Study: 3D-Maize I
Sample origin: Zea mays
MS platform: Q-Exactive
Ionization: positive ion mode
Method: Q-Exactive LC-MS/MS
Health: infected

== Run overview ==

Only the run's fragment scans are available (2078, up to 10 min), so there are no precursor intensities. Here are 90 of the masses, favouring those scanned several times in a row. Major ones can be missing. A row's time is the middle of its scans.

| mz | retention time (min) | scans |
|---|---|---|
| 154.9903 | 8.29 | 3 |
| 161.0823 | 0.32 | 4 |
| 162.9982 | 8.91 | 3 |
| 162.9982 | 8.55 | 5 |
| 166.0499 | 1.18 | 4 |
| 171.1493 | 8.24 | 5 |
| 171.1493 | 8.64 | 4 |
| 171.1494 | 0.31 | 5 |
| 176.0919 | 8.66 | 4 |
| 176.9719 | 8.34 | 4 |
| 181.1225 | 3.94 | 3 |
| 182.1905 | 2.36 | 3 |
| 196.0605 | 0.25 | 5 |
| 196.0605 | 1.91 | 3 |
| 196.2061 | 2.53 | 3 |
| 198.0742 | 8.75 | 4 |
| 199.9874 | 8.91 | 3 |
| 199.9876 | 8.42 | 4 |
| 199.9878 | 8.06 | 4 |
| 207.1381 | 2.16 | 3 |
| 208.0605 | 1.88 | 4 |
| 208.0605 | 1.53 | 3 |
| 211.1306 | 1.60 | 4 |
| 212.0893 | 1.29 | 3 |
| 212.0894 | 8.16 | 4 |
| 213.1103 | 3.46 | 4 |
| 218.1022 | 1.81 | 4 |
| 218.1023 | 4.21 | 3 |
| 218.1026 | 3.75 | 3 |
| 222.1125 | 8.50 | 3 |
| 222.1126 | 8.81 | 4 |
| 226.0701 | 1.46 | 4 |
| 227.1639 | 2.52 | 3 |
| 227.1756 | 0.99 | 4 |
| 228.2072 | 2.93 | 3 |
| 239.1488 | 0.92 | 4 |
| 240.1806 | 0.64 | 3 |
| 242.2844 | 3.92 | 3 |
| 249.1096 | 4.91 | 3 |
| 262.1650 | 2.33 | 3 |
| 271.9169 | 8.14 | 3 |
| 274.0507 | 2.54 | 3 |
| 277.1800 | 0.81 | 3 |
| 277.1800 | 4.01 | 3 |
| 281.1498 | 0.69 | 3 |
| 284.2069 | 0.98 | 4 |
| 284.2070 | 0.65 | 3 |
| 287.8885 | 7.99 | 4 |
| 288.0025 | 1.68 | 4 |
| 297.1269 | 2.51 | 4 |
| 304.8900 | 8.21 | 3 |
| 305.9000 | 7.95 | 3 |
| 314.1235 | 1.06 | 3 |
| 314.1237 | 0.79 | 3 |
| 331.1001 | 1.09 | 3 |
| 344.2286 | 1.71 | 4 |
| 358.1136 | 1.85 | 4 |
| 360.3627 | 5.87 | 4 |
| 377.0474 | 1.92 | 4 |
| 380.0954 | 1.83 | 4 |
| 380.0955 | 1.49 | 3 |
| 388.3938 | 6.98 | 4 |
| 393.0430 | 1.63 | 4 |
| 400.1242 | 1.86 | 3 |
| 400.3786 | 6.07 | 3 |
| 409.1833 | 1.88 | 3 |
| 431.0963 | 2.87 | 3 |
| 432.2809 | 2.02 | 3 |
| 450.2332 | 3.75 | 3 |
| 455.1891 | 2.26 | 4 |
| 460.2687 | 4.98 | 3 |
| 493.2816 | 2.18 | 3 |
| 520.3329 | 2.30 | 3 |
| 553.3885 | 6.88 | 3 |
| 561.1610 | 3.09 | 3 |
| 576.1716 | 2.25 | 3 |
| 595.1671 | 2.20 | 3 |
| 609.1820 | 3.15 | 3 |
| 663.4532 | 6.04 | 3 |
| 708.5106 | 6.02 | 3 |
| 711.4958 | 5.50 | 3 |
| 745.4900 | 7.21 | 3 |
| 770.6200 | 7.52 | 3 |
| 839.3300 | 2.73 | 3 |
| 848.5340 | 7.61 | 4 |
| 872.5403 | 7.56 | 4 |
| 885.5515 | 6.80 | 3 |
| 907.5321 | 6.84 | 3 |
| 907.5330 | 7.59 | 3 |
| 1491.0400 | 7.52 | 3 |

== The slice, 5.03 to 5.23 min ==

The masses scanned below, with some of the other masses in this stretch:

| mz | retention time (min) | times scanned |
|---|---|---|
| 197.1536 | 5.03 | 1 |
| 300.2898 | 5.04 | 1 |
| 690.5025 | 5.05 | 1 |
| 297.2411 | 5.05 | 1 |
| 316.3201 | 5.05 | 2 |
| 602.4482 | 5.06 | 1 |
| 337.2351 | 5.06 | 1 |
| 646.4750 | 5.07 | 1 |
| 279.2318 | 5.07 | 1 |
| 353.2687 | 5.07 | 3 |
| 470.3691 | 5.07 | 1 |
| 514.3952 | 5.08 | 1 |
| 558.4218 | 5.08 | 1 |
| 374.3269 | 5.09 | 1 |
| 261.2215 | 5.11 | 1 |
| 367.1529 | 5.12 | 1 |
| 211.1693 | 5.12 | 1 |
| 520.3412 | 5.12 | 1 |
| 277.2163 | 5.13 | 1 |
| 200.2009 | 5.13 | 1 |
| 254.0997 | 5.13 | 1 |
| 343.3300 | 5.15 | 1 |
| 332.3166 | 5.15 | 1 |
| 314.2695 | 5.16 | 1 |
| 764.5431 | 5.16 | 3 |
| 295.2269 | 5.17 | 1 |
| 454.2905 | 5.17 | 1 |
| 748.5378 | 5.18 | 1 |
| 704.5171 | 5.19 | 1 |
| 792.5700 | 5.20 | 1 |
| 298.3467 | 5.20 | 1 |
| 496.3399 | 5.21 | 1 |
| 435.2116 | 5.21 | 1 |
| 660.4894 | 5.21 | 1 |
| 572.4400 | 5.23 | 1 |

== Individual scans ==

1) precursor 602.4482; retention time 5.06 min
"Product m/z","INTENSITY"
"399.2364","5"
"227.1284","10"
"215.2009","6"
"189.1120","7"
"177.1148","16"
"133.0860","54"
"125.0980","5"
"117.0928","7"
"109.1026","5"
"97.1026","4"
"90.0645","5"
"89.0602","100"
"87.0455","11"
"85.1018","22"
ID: Ion C29H64NO11+, likely [M+NH4]+ of C29H60O11; structure open. Class: Organooxygen compounds.
Assigned peaks: m/z 85.1018 C6H13+; m/z 89.0602 C4H9O2+; m/z 133.0860 C6H13O3+; m/z 177.1148 C11H15NO+•; m/z 189.1120 C9H17O4+; m/z 215.2009 C13H27O2+; m/z 227.1284 C12H19O4+
Ranked candidates for C29H60O11 [M+NH4]+: CCCCCCCCCOCCOCCOCCOCCOCCOCCOCCOCCOCCOCCO: 0.49; none of these: 0.51

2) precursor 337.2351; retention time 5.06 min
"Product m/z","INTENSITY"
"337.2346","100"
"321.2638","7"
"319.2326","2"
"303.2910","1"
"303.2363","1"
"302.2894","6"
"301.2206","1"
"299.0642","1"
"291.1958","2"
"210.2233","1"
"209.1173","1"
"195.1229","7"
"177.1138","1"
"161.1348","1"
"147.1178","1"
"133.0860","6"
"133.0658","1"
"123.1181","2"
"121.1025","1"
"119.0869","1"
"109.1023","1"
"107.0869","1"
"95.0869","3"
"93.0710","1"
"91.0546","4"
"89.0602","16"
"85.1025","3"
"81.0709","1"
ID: Best ion formula, uncertain: C18H34NaO4+. A better scan would help confirm this.

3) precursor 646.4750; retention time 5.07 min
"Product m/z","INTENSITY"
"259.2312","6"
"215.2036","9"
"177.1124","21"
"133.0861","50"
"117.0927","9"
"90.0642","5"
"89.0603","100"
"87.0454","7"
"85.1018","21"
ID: [M+NH4]+ of C31H64O12; best candidate, uncertain: CCCCCCCCCOCCOCCOCCOCCOCCOCCOCCOCCOCCOCCOCCO. Class: Organooxygen compounds.
Assigned peaks: m/z 85.1018 C6H13+; m/z 89.0603 C4H9O2+; m/z 133.0861 C6H13O3+; m/z 177.1124 C8H17O4+
Ranked candidates for C31H64O12 [M+NH4]+: CCCCCCCCCOCCOCCOCCOCCOCCOCCOCCOCCOCCOCCOCCO: 0.66; none of these: 0.34

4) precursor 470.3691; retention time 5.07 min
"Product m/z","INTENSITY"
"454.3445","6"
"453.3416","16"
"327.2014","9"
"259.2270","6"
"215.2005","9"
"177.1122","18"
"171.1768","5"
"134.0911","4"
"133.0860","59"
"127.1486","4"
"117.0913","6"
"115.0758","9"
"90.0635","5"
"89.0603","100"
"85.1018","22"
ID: [M+NH4]+ of C23H48O8; best candidate, uncertain: CCCCCCCCCOCCOCCOCCOCCOCCOCCOCCO. Class: Organooxygen compounds.
Assigned peaks: m/z 85.1018 C6H13+; m/z 89.0603 C4H9O2+; m/z 115.0758 C6H11O2+; m/z 117.0913 C6H13O2+; m/z 127.1486 C9H19+; m/z 133.0860 C6H13O3+; m/z 177.1122 C8H17O4+; m/z 215.2005 C13H27O2+; m/z 327.2014 C14H31O8+; m/z 453.3416 C23H49O8+ (NH3 lost)
Ranked candidates for C23H48O8 [M+NH4]+: CCCCCCCCCOCCOCCOCCOCCOCCOCCOCCO: 0.62; none of these: 0.38

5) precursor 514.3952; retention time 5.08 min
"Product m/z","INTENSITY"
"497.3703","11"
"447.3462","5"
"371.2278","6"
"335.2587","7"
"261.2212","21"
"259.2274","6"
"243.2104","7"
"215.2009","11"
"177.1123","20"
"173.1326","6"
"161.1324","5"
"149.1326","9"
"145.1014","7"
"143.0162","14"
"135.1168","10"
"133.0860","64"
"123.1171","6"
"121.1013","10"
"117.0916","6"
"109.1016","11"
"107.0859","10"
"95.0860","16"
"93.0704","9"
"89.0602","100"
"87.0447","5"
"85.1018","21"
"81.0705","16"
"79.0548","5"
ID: Ion C25H56NO9+, likely [M+NH4]+ of C25H52O9; structure open. Class: Organooxygen compounds.
Assigned peaks: m/z 79.0548 C6H7+; m/z 81.0705 C6H9+; m/z 85.1018 C6H13+; m/z 87.0447 C4H7O2+; m/z 89.0602 C4H9O2+; m/z 93.0704 C7H9+; m/z 95.0860 C7H11+; m/z 107.0859 C8H11+; m/z 109.1016 C8H13+; m/z 117.0916 C6H13O2+; m/z 121.1013 C9H13+; m/z 123.1171 C9H15+; m/z 133.0860 C6H13O3+; m/z 135.1168 C10H15+; m/z 145.1014 C11H13+; m/z 149.1326 C11H17+; m/z 161.1324 C12H17+; m/z 173.1326 C13H17+; m/z 177.1123 C8H17O4+; m/z 215.2009 C13H27O2+; m/z 243.2104 C18H27+; m/z 259.2274 C15H31O3+; m/z 261.2212 C18H29O+; m/z 371.2278 C16H35O9+; m/z 497.3703 C25H53O9+ (NH3 lost)
Ranked candidates for C25H52O9 [M+NH4]+: CCCCCCCCCOCCOCCOCCOCCOCCOCCOCCOCCO: 0.26; none of these: 0.74

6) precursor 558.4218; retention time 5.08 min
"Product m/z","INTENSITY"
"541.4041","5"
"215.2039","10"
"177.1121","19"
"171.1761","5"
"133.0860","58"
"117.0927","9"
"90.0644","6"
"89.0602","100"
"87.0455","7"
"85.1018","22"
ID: [M+NH4]+ of C27H56O10; best candidate, uncertain: CCCCCCCCCOCCOCCOCCOCCOCCOCCOCCOCCOCCO. Class: Organooxygen compounds.
Assigned peaks: m/z 85.1018 C6H13+; m/z 89.0602 C4H9O2+; m/z 133.0860 C6H13O3+; m/z 177.1121 C8H17O4+
Ranked candidates for C27H56O10 [M+NH4]+: CCCCCCCCCOCCOCCOCCOCCOCCOCCOCCOCCOCCO: 0.69; none of these: 0.31

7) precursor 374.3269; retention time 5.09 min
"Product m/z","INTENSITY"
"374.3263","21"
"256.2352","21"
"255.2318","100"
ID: Likely bis(2-hydroxyethyl)-methyl-(2-tetradecanoyloxyethyl)azanium, CCCCCCCCCCCCCC(=O)OCC[N+](C)(CCO)CCO or a close isomer (C21H44NO4, [M]+).
Assigned peaks: m/z 255.2318 C16H31O2+; m/z 374.3263 C21H44NO4+ precursor

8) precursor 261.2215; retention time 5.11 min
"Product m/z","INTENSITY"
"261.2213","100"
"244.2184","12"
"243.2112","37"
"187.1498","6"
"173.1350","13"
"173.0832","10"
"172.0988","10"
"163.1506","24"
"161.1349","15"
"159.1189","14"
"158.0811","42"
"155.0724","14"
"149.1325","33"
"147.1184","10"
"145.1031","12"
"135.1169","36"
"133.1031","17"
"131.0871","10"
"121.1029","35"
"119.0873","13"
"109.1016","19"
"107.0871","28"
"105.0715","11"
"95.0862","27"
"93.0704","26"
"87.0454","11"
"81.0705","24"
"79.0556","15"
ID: Ion formula C18H29O+; adduct and structure open.

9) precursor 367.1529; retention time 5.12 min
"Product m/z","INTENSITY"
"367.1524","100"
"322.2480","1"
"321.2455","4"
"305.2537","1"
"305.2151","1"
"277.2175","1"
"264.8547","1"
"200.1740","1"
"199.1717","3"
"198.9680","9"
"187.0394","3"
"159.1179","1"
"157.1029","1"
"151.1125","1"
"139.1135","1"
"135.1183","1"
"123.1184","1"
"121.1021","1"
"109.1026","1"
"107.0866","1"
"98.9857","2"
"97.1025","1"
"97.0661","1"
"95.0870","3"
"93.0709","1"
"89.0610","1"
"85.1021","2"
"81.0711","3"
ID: Small ions: 159.1179 C12H15+, 151.1125 C10H15O+, 121.1021 C9H13+, 107.0866 C8H11+, 93.0709 C7H9+, 85.1021 C6H13+.

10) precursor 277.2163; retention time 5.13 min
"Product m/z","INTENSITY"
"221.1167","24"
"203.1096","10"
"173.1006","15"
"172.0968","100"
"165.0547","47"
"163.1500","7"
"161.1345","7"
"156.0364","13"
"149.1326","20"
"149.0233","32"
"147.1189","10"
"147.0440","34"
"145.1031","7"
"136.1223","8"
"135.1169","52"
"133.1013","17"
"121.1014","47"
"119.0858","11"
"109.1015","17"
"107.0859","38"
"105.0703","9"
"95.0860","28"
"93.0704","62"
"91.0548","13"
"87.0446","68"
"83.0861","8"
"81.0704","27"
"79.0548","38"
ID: Ion formula C18H29O2+; adduct and structure open.
Assigned peaks: m/z 79.0548 C6H7+; m/z 81.0704 C6H9+; m/z 83.0861 C6H11+; m/z 87.0446 C4H7O2+; m/z 91.0548 C7H7+; m/z 93.0704 C7H9+; m/z 95.0860 C7H11+; m/z 105.0703 C8H9+; m/z 107.0859 C8H11+; m/z 109.1015 C8H13+; m/z 119.0858 C9H11+; m/z 121.1014 C9H13+; m/z 133.1013 C10H13+; m/z 135.1169 C10H15+; m/z 149.1326 C11H17+

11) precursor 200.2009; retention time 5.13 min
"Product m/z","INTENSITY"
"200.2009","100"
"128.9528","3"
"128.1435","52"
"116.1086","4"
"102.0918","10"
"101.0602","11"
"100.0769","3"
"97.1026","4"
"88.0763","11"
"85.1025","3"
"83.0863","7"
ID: Ion C12H26NO+, likely [M+H]+ of C12H25NO; structure open.
Assigned peaks: m/z 83.0863 C6H11+; m/z 88.0763 C4H10NO+; m/z 100.0769 C5H10NO+; m/z 102.0918 C5H12NO+ (C7H14 lost); m/z 128.1435 C8H18N+ (C4H8O lost); m/z 200.2009 C12H26NO+ precursor
Ranked candidates for C12H25NO [M+H]+: Dodecanamide, CCCCCCCCCCCC(N)=O: 0.15; none of these: 0.85

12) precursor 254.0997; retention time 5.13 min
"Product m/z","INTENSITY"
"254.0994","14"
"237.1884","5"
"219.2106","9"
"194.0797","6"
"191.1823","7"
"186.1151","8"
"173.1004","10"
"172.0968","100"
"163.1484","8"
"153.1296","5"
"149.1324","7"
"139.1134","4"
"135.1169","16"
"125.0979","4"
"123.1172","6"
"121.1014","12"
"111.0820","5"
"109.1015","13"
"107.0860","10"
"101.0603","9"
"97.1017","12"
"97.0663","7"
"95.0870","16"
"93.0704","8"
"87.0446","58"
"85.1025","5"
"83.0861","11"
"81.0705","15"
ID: Ion C10H17NNaO5+, likely [M+Na]+ of C10H17NO5; structure open. A better scan would help confirm this.
Assigned peaks: m/z 81.0705 C6H9+; m/z 83.0861 C6H11+; m/z 87.0446 C4H7O2+; m/z 93.0704 C7H9+; m/z 97.1017 C7H13+; m/z 101.0603 C5H9O2+; m/z 107.0860 C8H11+; m/z 109.1015 C8H13+; m/z 121.1014 C9H13+; m/z 123.1172 C9H15+; m/z 172.0968 C8H14NO3+ (C2H3NaO2 lost); m/z 194.0797 C8H13NNaO3+ (C2H4O2 lost); m/z 254.0994 C10H17NNaO5+ precursor
Ranked candidates for C10H17NO5 [M+Na]+: 2-[acetyl(2-acetyloxyethyl)amino]ethyl acetate, CC(=O)OCCN(CCOC(C)=O)C(C)=O: 0.27; none of these: 0.73

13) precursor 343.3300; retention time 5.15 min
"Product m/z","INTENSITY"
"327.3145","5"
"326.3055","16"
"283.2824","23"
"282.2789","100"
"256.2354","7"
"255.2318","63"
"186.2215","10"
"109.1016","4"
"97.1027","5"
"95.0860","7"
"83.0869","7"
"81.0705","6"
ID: Ion C20H43N2O2+, likely [M+H]+ of C20H42N2O2; structure open.
Assigned peaks: m/z 81.0705 C6H9+; m/z 95.0860 C7H11+; m/z 109.1016 C8H13+; m/z 186.2215 C12H28N+; m/z 255.2318 C16H31O2+ (C4H12N2 lost); m/z 282.2789 C18H36NO+ (C2H7NO lost); m/z 326.3055 C20H40NO2+ (NH3 lost)

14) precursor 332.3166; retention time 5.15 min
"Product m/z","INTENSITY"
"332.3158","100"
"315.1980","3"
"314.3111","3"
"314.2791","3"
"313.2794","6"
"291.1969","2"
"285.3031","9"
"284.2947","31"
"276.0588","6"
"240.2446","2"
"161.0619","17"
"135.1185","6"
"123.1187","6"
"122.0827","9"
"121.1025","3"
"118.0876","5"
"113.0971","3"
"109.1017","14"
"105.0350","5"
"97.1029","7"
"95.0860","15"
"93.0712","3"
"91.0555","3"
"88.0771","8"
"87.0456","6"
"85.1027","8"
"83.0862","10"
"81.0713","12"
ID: Best ion formula, uncertain: C19H42NO3+. A better scan would help confirm this.

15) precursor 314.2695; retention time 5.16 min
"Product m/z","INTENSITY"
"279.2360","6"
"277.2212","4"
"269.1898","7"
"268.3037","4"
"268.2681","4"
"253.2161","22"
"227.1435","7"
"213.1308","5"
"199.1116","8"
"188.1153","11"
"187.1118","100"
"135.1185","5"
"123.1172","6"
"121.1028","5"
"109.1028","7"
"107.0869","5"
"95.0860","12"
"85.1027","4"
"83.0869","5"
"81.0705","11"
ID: Best ion formula, uncertain: C18H36NO3+. This spectrum alone may not be enough to confirm it. Some main peaks are unassigned, so the spectrum may be mixed.

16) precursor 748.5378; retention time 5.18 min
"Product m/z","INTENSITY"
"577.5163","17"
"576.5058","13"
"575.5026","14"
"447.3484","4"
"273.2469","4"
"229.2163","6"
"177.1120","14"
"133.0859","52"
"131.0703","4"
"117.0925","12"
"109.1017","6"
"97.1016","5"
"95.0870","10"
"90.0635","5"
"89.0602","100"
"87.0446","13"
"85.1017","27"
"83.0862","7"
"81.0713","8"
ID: Best ion formula, uncertain: C36H78NO14+.
Assigned peaks: m/z 83.0862 C6H11+; m/z 85.1017 C6H13+; m/z 87.0446 C4H7O2+; m/z 89.0602 C4H9O2+; m/z 97.1016 C7H13+; m/z 109.1017 C8H13+; m/z 131.0703 C6H11O3+; m/z 133.0859 C6H13O3+; m/z 177.1120 C8H17O4+; m/z 229.2163 C14H29O2+
Ranked candidates for C36H74O14 [M+NH4]+: CCCCCCCCCCOCCOCCOCCOCCOCCOCCOCCOCCOCCOCCOCCOCCOCCO: 0.34; none of these: 0.66

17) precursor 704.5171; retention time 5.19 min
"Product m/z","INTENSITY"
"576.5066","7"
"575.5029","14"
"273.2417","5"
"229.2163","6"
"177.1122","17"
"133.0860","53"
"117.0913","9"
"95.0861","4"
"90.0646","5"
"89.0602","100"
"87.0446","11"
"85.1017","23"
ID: Tentatively CCCCCCCCCCOCCOCCOCCOCCOCCOCCOCCOCCOCCOCCOCCOCCO or a related isomer (C34H70O13, [M+NH4]+). Class: Organooxygen compounds.
Assigned peaks: m/z 85.1017 C6H13+; m/z 87.0446 C4H7O2+; m/z 89.0602 C4H9O2+; m/z 95.0861 C7H11+; m/z 117.0913 C6H13O2+; m/z 133.0860 C6H13O3+; m/z 177.1122 C8H17O4+; m/z 229.2163 C14H29O2+

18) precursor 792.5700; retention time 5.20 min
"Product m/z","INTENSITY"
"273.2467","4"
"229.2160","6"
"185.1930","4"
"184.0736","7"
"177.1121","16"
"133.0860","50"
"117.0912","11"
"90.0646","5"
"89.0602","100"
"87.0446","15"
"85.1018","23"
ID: Tentatively CCCCCCCCCCOCCOCCOCCOCCOCCOCCOCCOCCOCCOCCOCCOCCOCCOCCO or a related isomer (C38H78O15, [M+NH4]+). Class: Organooxygen compounds.
Assigned peaks: m/z 85.1018 C6H13+; m/z 87.0446 C4H7O2+; m/z 89.0602 C4H9O2+; m/z 117.0912 C6H13O2+; m/z 133.0860 C6H13O3+; m/z 177.1121 C8H17O4+; m/z 229.2160 C14H29O2+

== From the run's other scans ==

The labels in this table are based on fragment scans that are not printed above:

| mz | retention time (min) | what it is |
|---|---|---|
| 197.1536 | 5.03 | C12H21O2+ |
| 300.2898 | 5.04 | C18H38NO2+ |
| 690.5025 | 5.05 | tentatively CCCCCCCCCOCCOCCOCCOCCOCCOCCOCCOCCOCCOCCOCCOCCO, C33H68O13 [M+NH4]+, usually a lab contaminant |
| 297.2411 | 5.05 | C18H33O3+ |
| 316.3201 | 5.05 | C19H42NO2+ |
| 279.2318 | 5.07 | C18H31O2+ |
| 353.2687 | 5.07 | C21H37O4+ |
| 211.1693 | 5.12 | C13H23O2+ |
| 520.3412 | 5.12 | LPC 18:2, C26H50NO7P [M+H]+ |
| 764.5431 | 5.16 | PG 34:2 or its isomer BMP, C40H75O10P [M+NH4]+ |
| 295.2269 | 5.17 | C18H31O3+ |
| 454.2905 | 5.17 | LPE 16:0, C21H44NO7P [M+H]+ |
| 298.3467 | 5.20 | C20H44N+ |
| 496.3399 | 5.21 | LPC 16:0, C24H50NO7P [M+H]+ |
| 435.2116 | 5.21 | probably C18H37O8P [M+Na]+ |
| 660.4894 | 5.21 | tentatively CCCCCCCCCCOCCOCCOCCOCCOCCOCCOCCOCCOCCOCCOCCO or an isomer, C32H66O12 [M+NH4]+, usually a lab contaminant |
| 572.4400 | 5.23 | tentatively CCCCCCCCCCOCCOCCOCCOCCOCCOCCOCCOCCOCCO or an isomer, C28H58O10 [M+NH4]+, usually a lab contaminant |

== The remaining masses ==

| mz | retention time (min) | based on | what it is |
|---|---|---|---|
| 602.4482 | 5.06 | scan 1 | probably C29H60O11 [M+NH4]+, in a PEG-type series, so probably a contaminant |
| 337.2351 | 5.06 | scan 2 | tentatively C18H34NaO4+ |
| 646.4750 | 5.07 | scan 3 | tentatively CCCCCCCCCOCCOCCOCCOCCOCCOCCOCCOCCOCCOCCOCCO, C31H64O12 [M+NH4]+, usually a lab contaminant |
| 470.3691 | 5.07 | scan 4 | tentatively CCCCCCCCCOCCOCCOCCOCCOCCOCCOCCO, C23H48O8 [M+NH4]+, usually a lab contaminant |
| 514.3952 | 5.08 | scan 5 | probably C25H52O9 [M+NH4]+, in a PEG-type series, so probably a contaminant |
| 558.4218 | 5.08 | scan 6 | tentatively CCCCCCCCCOCCOCCOCCOCCOCCOCCOCCOCCOCCO, C27H56O10 [M+NH4]+, usually a lab contaminant |
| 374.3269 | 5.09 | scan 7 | likely bis(2-hydroxyethyl)-methyl-(2-tetradecanoyloxyethyl)azanium or an isomer, C21H44NO4 [M]+, usually a lab contaminant |
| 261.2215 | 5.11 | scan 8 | probably C18H29O+ |
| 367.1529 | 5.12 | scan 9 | unlabelled |
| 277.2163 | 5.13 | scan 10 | C18H29O2+ |
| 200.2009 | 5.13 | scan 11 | probably C12H25NO [M+H]+ |
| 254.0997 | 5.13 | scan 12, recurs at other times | probably C10H17NO5 [M+Na]+ (perhaps background, or a peak's tail) |
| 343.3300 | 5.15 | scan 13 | probably C20H42N2O2 [M+H]+ |
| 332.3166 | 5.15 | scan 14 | tentatively C19H42NO3+ |
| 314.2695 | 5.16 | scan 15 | tentatively C18H36NO3+ (the spectrum may be mixed) |
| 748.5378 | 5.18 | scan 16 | tentatively C36H78NO14+ |
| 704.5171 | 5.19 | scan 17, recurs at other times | tentatively CCCCCCCCCCOCCOCCOCCOCCOCCOCCOCCOCCOCCOCCOCCOCCO or an isomer, C34H70O13 [M+NH4]+, usually a lab contaminant (perhaps background, or a peak's tail) |
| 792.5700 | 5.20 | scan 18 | tentatively CCCCCCCCCCOCCOCCOCCOCCOCCOCCOCCOCCOCCOCCOCCOCCOCCOCCO or an isomer, C38H78O15 [M+NH4]+, usually a lab contaminant |